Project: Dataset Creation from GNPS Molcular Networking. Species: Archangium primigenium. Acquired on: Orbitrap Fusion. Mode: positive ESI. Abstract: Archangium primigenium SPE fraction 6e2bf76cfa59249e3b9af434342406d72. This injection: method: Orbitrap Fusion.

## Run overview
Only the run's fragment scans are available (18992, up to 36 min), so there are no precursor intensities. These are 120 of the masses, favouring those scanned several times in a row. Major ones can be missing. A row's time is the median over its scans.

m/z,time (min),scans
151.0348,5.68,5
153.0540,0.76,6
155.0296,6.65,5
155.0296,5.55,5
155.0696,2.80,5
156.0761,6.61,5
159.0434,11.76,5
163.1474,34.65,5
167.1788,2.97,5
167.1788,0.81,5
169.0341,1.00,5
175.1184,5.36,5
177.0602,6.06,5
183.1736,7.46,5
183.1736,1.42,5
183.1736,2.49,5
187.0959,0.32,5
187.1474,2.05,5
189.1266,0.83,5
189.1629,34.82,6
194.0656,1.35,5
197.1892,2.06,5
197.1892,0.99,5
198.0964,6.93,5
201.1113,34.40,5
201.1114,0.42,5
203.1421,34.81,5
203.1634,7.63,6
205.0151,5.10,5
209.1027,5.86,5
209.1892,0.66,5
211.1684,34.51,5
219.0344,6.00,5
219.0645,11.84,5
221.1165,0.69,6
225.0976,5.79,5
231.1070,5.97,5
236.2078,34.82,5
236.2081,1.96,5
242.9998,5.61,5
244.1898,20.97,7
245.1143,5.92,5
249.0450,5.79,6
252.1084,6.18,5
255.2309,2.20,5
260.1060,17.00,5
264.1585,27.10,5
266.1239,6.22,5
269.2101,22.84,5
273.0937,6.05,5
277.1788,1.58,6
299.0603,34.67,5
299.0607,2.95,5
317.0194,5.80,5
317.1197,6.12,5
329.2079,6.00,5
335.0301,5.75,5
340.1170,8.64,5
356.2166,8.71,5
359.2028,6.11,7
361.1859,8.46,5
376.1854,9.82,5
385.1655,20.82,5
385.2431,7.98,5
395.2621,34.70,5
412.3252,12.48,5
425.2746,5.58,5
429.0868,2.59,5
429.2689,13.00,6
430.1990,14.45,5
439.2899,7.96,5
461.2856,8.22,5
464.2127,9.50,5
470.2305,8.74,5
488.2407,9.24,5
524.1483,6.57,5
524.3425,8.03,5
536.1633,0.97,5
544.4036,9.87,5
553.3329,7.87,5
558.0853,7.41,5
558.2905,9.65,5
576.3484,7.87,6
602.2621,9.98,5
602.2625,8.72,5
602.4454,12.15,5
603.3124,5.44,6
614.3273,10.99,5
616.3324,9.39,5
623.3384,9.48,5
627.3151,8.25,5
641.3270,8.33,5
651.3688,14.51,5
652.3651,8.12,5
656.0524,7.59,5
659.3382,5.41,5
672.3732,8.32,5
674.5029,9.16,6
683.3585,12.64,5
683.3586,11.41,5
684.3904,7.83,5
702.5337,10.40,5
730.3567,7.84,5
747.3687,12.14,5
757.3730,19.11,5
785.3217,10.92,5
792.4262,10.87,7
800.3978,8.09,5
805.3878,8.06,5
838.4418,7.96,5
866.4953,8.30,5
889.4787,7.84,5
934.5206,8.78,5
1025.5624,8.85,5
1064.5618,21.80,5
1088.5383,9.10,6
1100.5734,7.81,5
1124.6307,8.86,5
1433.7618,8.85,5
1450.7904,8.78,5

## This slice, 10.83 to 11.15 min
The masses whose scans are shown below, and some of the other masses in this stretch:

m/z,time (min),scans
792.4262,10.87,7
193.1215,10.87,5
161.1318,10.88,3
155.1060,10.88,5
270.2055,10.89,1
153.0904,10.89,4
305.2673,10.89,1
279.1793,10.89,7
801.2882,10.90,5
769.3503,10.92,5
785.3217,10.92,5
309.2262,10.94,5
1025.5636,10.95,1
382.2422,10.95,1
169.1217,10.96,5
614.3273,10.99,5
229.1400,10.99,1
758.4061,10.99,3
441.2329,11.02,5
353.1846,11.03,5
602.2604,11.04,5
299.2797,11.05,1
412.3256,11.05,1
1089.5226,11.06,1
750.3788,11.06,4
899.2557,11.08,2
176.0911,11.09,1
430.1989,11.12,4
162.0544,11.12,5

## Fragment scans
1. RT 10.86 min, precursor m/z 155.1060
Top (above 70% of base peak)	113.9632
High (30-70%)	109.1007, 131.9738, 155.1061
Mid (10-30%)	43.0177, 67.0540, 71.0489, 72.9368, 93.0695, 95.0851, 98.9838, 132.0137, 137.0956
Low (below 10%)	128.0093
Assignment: Ion C9H15O2+, likely [M+H]+ of C9H14O2; structure open.

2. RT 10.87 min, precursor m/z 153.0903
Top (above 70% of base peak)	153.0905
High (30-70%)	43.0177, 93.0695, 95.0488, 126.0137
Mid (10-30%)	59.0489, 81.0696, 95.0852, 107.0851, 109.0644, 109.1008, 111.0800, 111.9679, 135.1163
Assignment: Ion C9H13O2+, likely [M+H]+ of C9H12O2; structure open. (p = 0.94).
Peak assignments: m/z 153.0905 precursor | m/z 111.0800 C7H11O+ loss of C2H2O | m/z 109.1008 C8H13+ loss of CO2 | m/z 109.0644 C7H9O+ loss of C2H4O | m/z 107.0851 C8H11+ loss of CH2O2 | m/z 95.0852 C7H11+ loss of C2H2O2 | m/z 95.0488 C6H7O+ loss of C3H6O | m/z 93.0695 C7H9+ loss of C2H4O2 | m/z 81.0696 C6H9+ loss of C3H4O2 | m/z 59.0489 C3H7O+ loss of C6H6O | m/z 43.0177 C2H3O+ loss of C7H10O

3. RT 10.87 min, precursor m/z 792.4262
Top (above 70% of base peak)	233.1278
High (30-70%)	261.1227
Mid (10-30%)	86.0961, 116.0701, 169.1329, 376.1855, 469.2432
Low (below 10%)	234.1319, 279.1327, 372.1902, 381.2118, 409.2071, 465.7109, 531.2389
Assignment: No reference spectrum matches. No confident formula. Small ions: 169.1329 C9H17N2O+, 116.0701 C5H10NO2+, 86.0961 C5H12N+. Commonly read as 86.0961 (leucine or isoleucine immonium), though other structures fit.

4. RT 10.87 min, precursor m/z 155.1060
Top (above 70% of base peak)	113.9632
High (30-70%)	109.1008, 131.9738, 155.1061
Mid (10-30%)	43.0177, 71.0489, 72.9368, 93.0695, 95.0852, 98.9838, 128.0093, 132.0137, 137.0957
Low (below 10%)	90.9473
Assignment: Ion C9H15O2+, likely [M+H]+ of C9H14O2; structure open.

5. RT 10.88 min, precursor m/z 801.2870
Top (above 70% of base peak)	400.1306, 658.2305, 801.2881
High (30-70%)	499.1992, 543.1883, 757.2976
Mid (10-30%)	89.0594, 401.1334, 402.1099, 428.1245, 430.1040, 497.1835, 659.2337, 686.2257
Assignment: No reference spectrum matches. No confident formula. Neutral losses: CO2 to 757.2976. Small ions: 89.0594 C4H9O2+.

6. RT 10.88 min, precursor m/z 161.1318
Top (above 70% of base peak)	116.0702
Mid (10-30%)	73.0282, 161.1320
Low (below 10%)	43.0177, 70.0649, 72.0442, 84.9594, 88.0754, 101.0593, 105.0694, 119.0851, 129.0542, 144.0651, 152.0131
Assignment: Tentative composition C12H17+. This ion alone may not settle the call. Much of the strong signal is not assigned to this ion.

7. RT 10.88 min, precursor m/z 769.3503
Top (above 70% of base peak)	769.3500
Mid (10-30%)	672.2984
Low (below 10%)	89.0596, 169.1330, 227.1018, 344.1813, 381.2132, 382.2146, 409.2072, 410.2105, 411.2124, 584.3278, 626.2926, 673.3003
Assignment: Ion C39H50N6NaO9+, likely [M+Na]+ of C39H50N6O9; structure open. (p = 0.73).
Peak assignments: m/z 769.3500 precursor | m/z 626.2926 C33H41N5NaO6+ loss of C6H9NO3 | m/z 382.2146 C27H28NO+ | m/z 381.2132 C21H30N2NaO3+ | m/z 227.1018 C10H15N2O4+ | m/z 169.1330 C9H17N2O+

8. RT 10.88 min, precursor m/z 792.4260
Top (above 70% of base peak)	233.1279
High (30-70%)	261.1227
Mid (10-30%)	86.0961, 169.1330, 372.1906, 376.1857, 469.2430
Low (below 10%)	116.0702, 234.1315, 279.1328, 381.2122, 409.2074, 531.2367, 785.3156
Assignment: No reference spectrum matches. No confident formula. Small ions: 169.1330 C9H17N2O+, 116.0702 C5H10NO2+, 86.0961 C5H12N+. Commonly read as 86.0961 (leucine or isoleucine immonium), though other structures fit.

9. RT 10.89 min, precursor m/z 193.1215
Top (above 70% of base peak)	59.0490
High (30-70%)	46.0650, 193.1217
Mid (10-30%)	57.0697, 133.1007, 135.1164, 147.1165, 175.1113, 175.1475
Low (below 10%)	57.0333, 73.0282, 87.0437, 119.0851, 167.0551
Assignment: Ion C12H17O2+, likely [M+H]+ of C12H16O2; structure open. (p = 0.87).
Peak assignments: m/z 193.1217 precursor | m/z 175.1113 C12H15O+ loss of H2O | m/z 147.1165 C11H15+ loss of CH2O2 | m/z 135.1164 C10H15+ loss of C2H2O2 | m/z 133.1007 C10H13+ loss of C2H4O2 | m/z 119.0851 C9H11+ loss of C3H6O2 | m/z 87.0437 C4H7O2+ loss of C8H10 | m/z 73.0282 C3H5O2+ loss of C9H12 | m/z 59.0490 C3H7O+ loss of C9H10O | m/z 57.0697 C4H9+ loss of C8H8O2 | m/z 57.0333 C3H5O+ loss of C9H12O

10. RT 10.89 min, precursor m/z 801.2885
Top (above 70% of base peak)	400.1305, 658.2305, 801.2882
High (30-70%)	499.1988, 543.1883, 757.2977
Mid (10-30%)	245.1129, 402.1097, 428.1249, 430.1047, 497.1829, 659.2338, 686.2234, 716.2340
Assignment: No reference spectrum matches. No confident formula. Neutral losses: CO2 to 757.2977.

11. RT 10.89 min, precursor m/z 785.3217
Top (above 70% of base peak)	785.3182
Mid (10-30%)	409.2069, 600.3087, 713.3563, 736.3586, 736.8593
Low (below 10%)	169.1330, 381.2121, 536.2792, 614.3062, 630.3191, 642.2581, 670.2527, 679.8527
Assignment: Appears at about the same time as scan 7, and the two masses fit one molecule, C39H50N6O9, as [M+Na]+ there and [M+K]+ here. Going by this scan only: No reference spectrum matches. No confident formula. Small ions: 169.1330 C9H17N2O+.

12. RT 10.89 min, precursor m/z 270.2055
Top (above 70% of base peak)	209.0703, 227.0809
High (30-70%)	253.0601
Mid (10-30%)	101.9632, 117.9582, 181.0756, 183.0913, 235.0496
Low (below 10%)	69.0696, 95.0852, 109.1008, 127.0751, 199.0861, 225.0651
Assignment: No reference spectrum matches. No confident formula. Small ions: 127.0751 C7H11O2+, 109.1008 C8H13+, 95.0852 C7H11+, 69.0696 C5H9+.

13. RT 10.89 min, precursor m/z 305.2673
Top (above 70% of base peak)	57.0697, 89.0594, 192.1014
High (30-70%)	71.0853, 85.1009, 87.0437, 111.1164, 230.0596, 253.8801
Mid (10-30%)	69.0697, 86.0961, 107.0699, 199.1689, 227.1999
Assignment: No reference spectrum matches. No confident formula. Small ions: 107.0699 C4H11O3+, 89.0594 C4H9O2+, 87.0437 C4H7O2+, 86.0961 C5H12N+, 85.1009 C6H13+, 71.0853 C5H11+, 69.0697 C5H9+, 57.0697 C4H9+. Commonly read as 89.0594 (polyethylene glycol unit), 86.0961 (leucine or isoleucine immonium), though other structures fit.

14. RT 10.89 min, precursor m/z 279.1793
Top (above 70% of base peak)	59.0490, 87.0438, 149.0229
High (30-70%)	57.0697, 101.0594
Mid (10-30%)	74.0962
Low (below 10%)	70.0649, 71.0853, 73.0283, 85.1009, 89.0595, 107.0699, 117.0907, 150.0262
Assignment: Ion formula C13H27O6+; adduct and structure open. (p = 0.91).
Peak assignments: m/z 117.0907 C6H13O2+ loss of C7H14O4 | m/z 107.0699 C4H11O3+ loss of C9H16O3 | m/z 101.0594 C5H9O2+ loss of C8H18O4 | m/z 89.0595 C4H9O2+ loss of C9H18O4 | m/z 87.0438 C4H7O2+ loss of C9H20O4 | m/z 85.1009 C6H13+ loss of C7H14O6 | m/z 73.0283 C3H5O2+ | m/z 71.0853 C5H11+ | m/z 59.0490 C3H7O+ | m/z 57.0697 C4H9+

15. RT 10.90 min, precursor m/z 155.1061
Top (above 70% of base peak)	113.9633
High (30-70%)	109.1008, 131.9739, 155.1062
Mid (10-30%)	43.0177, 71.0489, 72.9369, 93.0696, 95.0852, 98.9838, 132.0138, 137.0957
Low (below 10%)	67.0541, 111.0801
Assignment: Ion C9H15O2+, likely [M+H]+ of C9H14O2; structure open.

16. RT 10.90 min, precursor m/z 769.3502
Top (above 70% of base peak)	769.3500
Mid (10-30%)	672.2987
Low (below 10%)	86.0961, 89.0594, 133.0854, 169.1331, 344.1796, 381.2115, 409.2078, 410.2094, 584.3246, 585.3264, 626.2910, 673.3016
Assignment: Ion C39H50N6NaO9+, likely [M+Na]+ of C39H50N6O9; structure open. (p = 0.74).
Peak assignments: m/z 769.3500 precursor | m/z 626.2910 C33H41N5NaO6+ loss of C6H9NO3 | m/z 344.1796 C15H26N3O6+ | m/z 169.1331 C9H17N2O+ | m/z 86.0961 C5H12N+

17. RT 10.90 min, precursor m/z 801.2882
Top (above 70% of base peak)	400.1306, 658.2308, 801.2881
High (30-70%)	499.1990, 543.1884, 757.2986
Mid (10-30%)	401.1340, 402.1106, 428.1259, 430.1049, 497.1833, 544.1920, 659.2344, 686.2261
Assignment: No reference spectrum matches. No confident formula. Neutral losses: CO2 to 757.2986.

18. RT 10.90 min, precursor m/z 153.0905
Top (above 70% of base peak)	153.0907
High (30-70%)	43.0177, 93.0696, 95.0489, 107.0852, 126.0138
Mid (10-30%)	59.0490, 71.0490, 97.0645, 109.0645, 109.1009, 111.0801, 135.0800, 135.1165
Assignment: Ion C9H13O2+, likely [M+H]+ of C9H12O2; structure open. (p = 0.94).
Peak assignments: m/z 153.0907 precursor | m/z 135.0800 C9H11O+ loss of H2O | m/z 111.0801 C7H11O+ loss of C2H2O | m/z 109.1009 C8H13+ loss of CO2 | m/z 109.0645 C7H9O+ loss of C2H4O | m/z 107.0852 C8H11+ loss of CH2O2 | m/z 97.0645 C6H9O+ loss of C3H4O | m/z 95.0489 C6H7O+ loss of C3H6O | m/z 93.0696 C7H9+ loss of C2H4O2 | m/z 71.0490 C4H7O+ loss of C5H6O | m/z 59.0490 C3H7O+ loss of C6H6O | m/z 43.0177 C2H3O+ loss of C7H10O

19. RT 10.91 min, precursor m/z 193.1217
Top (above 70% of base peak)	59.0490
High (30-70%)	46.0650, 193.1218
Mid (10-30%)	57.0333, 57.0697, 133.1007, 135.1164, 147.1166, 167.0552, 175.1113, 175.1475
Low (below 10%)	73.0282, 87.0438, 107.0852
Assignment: Ion C12H17O2+, likely [M+H]+ of C12H16O2; structure open. (p = 0.87).
Peak assignments: m/z 193.1218 precursor | m/z 175.1113 C12H15O+ loss of H2O | m/z 147.1166 C11H15+ loss of CH2O2 | m/z 135.1164 C10H15+ loss of C2H2O2 | m/z 133.1007 C10H13+ loss of C2H4O2 | m/z 107.0852 C8H11+ loss of C4H6O2 | m/z 87.0438 C4H7O2+ loss of C8H10 | m/z 73.0282 C3H5O2+ loss of C9H12 | m/z 59.0490 C3H7O+ loss of C9H10O | m/z 57.0697 C4H9+ loss of C8H8O2 | m/z 57.0333 C3H5O+ loss of C9H12O

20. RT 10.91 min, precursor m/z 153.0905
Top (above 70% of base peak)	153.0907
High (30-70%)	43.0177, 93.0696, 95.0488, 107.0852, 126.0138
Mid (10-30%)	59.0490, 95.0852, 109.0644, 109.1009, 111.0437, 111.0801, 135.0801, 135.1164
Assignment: Ion C9H13O2+, likely [M+H]+ of C9H12O2; structure open. (p = 0.94).
Peak assignments: m/z 153.0907 precursor | m/z 135.0801 C9H11O+ loss of H2O | m/z 111.0801 C7H11O+ loss of C2H2O | m/z 111.0437 C6H7O2+ loss of C3H6 | m/z 109.1009 C8H13+ loss of CO2 | m/z 109.0644 C7H9O+ loss of C2H4O | m/z 107.0852 C8H11+ loss of CH2O2 | m/z 95.0852 C7H11+ loss of C2H2O2 | m/z 95.0488 C6H7O+ loss of C3H6O | m/z 93.0696 C7H9+ loss of C2H4O2 | m/z 59.0490 C3H7O+ loss of C6H6O | m/z 43.0177 C2H3O+ loss of C7H10O

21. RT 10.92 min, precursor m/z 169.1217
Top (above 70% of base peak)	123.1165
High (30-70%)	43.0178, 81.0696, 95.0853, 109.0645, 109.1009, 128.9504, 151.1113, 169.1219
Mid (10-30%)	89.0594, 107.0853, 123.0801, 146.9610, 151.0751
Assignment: Ion C10H17O2+, likely [M+H]+ of C10H16O2; structure open. (p = 0.99).
Peak assignments: m/z 169.1219 precursor | m/z 151.1113 C10H15O+ loss of H2O | m/z 123.1165 C9H15+ loss of CH2O2 | m/z 123.0801 C8H11O+ loss of C2H6O | m/z 109.1009 C8H13+ loss of C2H4O2 | m/z 109.0645 C7H9O+ loss of C3H8O | m/z 107.0853 C8H11+ loss of C2H6O2 | m/z 95.0853 C7H11+ loss of C3H6O2 | m/z 81.0696 C6H9+ loss of C4H8O2 | m/z 43.0178 C2H3O+ loss of C8H14O

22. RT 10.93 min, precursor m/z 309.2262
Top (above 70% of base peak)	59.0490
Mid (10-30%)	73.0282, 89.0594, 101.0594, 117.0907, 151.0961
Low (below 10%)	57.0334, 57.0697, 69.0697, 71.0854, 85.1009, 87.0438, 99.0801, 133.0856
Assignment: Ion C15H33O6+, likely [M+H]+ of C15H32O6; structure open. (p = 0.96).
Peak assignments: m/z 151.0961 C6H15O4+ loss of C9H18O2 | m/z 133.0856 C6H13O3+ loss of C9H20O3 | m/z 117.0907 C6H13O2+ loss of C9H20O4 | m/z 101.0594 C5H9O2+ | m/z 99.0801 C6H11O+ | m/z 89.0594 C4H9O2+ | m/z 87.0438 C4H7O2+ | m/z 85.1009 C6H13+ | m/z 73.0282 C3H5O2+ | m/z 71.0854 C5H11+ | m/z 59.0490 C3H7O+ | m/z 57.0697 C4H9+ | m/z 57.0334 C3H5O+

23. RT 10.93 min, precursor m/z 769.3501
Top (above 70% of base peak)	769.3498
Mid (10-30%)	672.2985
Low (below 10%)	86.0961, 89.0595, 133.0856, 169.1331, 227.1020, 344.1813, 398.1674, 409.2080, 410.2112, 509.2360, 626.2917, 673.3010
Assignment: Ion C39H50N6NaO9+, likely [M+Na]+ of C39H50N6O9; structure open. (p = 0.74).
Peak assignments: m/z 769.3498 precursor | m/z 626.2917 C33H41N5NaO6+ loss of C6H9NO3 | m/z 409.2080 C22H30N2NaO4+ | m/z 398.1674 C19H25N3NaO5+ | m/z 227.1020 C10H15N2O4+ | m/z 169.1331 C9H17N2O+ | m/z 86.0961 C5H12N+

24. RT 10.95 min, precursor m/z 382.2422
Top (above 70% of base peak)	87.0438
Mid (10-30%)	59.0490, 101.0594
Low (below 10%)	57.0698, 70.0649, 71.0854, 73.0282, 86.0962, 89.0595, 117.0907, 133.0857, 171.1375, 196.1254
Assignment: Ion formula C17H36NO8+; adduct and structure open. A better scan would help confirm this. (p = 0.92).
Peak assignments: m/z 171.1375 C10H19O2+ | m/z 117.0907 C6H13O2+ | m/z 101.0594 C5H9O2+ | m/z 89.0595 C4H9O2+ | m/z 87.0438 C4H7O2+ | m/z 59.0490 C3H7O+

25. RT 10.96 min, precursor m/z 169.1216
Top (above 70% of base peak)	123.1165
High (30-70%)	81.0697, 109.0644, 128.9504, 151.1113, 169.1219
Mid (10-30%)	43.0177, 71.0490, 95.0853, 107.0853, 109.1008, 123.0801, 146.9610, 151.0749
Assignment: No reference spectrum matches. No confident formula. Neutral losses: H2O to 151.1113, CH2O2 to 123.1165, C2H6O to 123.0801, C2H4O2 to 109.1008. Small ions: 151.1113 C10H15O+, 123.1165 C9H15+, 123.0801 C8H11O+, 109.1008 C8H13+, 109.0644 C7H9O+, 107.0853 C8H11+, 95.0853 C7H11+, 81.0697 C6H9+, 71.0490 C4H7O+, 43.0177 C2H3O+.

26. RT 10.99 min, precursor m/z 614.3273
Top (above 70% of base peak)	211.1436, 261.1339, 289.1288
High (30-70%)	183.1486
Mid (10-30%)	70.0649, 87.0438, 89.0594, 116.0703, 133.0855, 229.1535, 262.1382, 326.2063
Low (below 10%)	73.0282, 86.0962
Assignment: Tentative composition C30H44N7O7+. (p = 0.57).
Peak assignments: m/z 326.2063 C16H28N3O4+ | m/z 289.1288 C14H17N4O3+ | m/z 261.1339 C13H17N4O2+ | m/z 229.1535 C11H21N2O3+ | m/z 211.1436 C11H19N2O2+ | m/z 183.1486 C10H19N2O+ | m/z 116.0703 C5H10NO2+ | m/z 87.0438 C4H7O2+ | m/z 86.0962 C5H12N+ | m/z 73.0282 C3H5O2+ | m/z 70.0649 C4H8N+

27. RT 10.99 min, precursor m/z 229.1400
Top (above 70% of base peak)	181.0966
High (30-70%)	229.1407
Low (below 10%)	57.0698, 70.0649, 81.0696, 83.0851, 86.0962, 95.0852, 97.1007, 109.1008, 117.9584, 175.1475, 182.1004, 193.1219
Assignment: Tentative composition C10H22NaO4+. This ion alone may not settle the call. Much of the strong signal is not assigned to this ion.

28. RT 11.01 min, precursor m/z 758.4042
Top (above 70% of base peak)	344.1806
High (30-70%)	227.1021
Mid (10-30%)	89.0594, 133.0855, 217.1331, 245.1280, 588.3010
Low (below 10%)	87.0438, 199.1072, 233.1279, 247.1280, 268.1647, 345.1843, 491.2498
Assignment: Ion C37H56N7O10+, likely [M+H]+ of C37H55N7O10; structure open. (p = 0.83). Class: Carboxylic acids and derivatives.
Peak assignments: m/z 588.3010 C29H42N5O8+ loss of C8H14N2O2 | m/z 268.1647 C13H22N3O3+ | m/z 247.1280 C10H19N2O5+ | m/z 245.1280 C14H17N2O2+ | m/z 233.1279 C13H17N2O2+ | m/z 227.1021 C10H15N2O4+ | m/z 217.1331 C13H17N2O+ | m/z 199.1072 C9H15N2O3+ | m/z 87.0438 C4H7O2+
Chance of each structure for C37H55N7O10 [M+H]+: CC(NC(=O)C(N)C(C)C)C(=O)N1CCCC1C(=O)NC(Cc1ccccc1)C(=O)N1CCCC1C(=O)NC(CCC(=O)O)C(=O)NC(C(=O)O)C(C)C (in silico), p=22% | none of these, p=78%

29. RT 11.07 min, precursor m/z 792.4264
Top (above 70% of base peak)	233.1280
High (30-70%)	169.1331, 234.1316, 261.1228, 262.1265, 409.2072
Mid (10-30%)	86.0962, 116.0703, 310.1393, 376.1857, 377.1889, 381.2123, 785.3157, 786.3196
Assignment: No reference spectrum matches. No confident formula. Small ions: 169.1331 C9H17N2O+, 116.0703 C5H10NO2+, 86.0962 C5H12N+. Commonly read as 86.0962 (leucine or isoleucine immonium), though other structures fit.

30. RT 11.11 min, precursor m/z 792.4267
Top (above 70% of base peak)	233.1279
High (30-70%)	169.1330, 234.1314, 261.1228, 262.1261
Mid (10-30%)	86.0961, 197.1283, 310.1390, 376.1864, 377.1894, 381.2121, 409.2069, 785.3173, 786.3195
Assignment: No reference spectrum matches. No confident formula. Small ions: 169.1330 C9H17N2O+, 86.0961 C5H12N+. Commonly read as 86.0961 (leucine or isoleucine immonium), though other structures fit.

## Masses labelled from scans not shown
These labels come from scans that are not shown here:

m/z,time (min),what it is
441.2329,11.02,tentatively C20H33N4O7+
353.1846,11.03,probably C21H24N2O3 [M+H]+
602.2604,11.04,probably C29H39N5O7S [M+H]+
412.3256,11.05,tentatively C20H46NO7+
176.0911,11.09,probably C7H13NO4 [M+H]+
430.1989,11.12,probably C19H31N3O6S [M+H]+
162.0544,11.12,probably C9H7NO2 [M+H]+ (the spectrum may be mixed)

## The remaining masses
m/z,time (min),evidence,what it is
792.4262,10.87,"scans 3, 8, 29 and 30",unknown
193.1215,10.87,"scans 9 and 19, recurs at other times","probably C12H16O2 [M+H]+ (perhaps background, or a peak's tail)"
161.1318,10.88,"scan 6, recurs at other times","tentatively C12H17+ (the spectrum may be mixed) (perhaps background, or a peak's tail)"
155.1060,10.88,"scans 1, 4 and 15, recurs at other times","probably C9H14O2 [M+H]+ (perhaps background, or a peak's tail)"
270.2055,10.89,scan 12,unknown
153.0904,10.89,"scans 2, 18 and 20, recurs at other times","probably C9H12O2 [M+H]+ (perhaps background, or a peak's tail)"
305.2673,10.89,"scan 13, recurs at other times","unknown (perhaps background, or a peak's tail)"
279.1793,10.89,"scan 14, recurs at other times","C13H27O6+ (perhaps background, or a peak's tail)"
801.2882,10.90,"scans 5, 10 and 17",unknown
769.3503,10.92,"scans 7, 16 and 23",probably C39H50N6O9 [M+Na]+
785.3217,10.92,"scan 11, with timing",probably [M+K]+ of the molecule that gives 769.3503 (C39H50N6O9)
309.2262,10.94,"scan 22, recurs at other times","probably C15H32O6 [M+H]+ (perhaps background, or a peak's tail)"
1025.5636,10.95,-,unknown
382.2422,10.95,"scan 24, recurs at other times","probably C17H36NO8+ (perhaps background, or a peak's tail)"
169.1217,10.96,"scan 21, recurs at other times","probably C10H16O2 [M+H]+ (perhaps background, or a peak's tail)"
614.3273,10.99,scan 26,tentatively C30H44N7O7+
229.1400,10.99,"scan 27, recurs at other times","tentatively C10H22NaO4+ (the spectrum may be mixed) (perhaps background, or a peak's tail)"
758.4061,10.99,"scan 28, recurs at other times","probably C37H55N7O10 [M+H]+ (perhaps background, or a peak's tail)"
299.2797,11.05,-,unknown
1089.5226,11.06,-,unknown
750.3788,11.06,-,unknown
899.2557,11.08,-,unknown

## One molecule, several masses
- At 10.92 min, 2 masses probably come from one molecule, C39H50N6O9: 769.3503 [M+Na]+ and 785.3217 [M+K]+.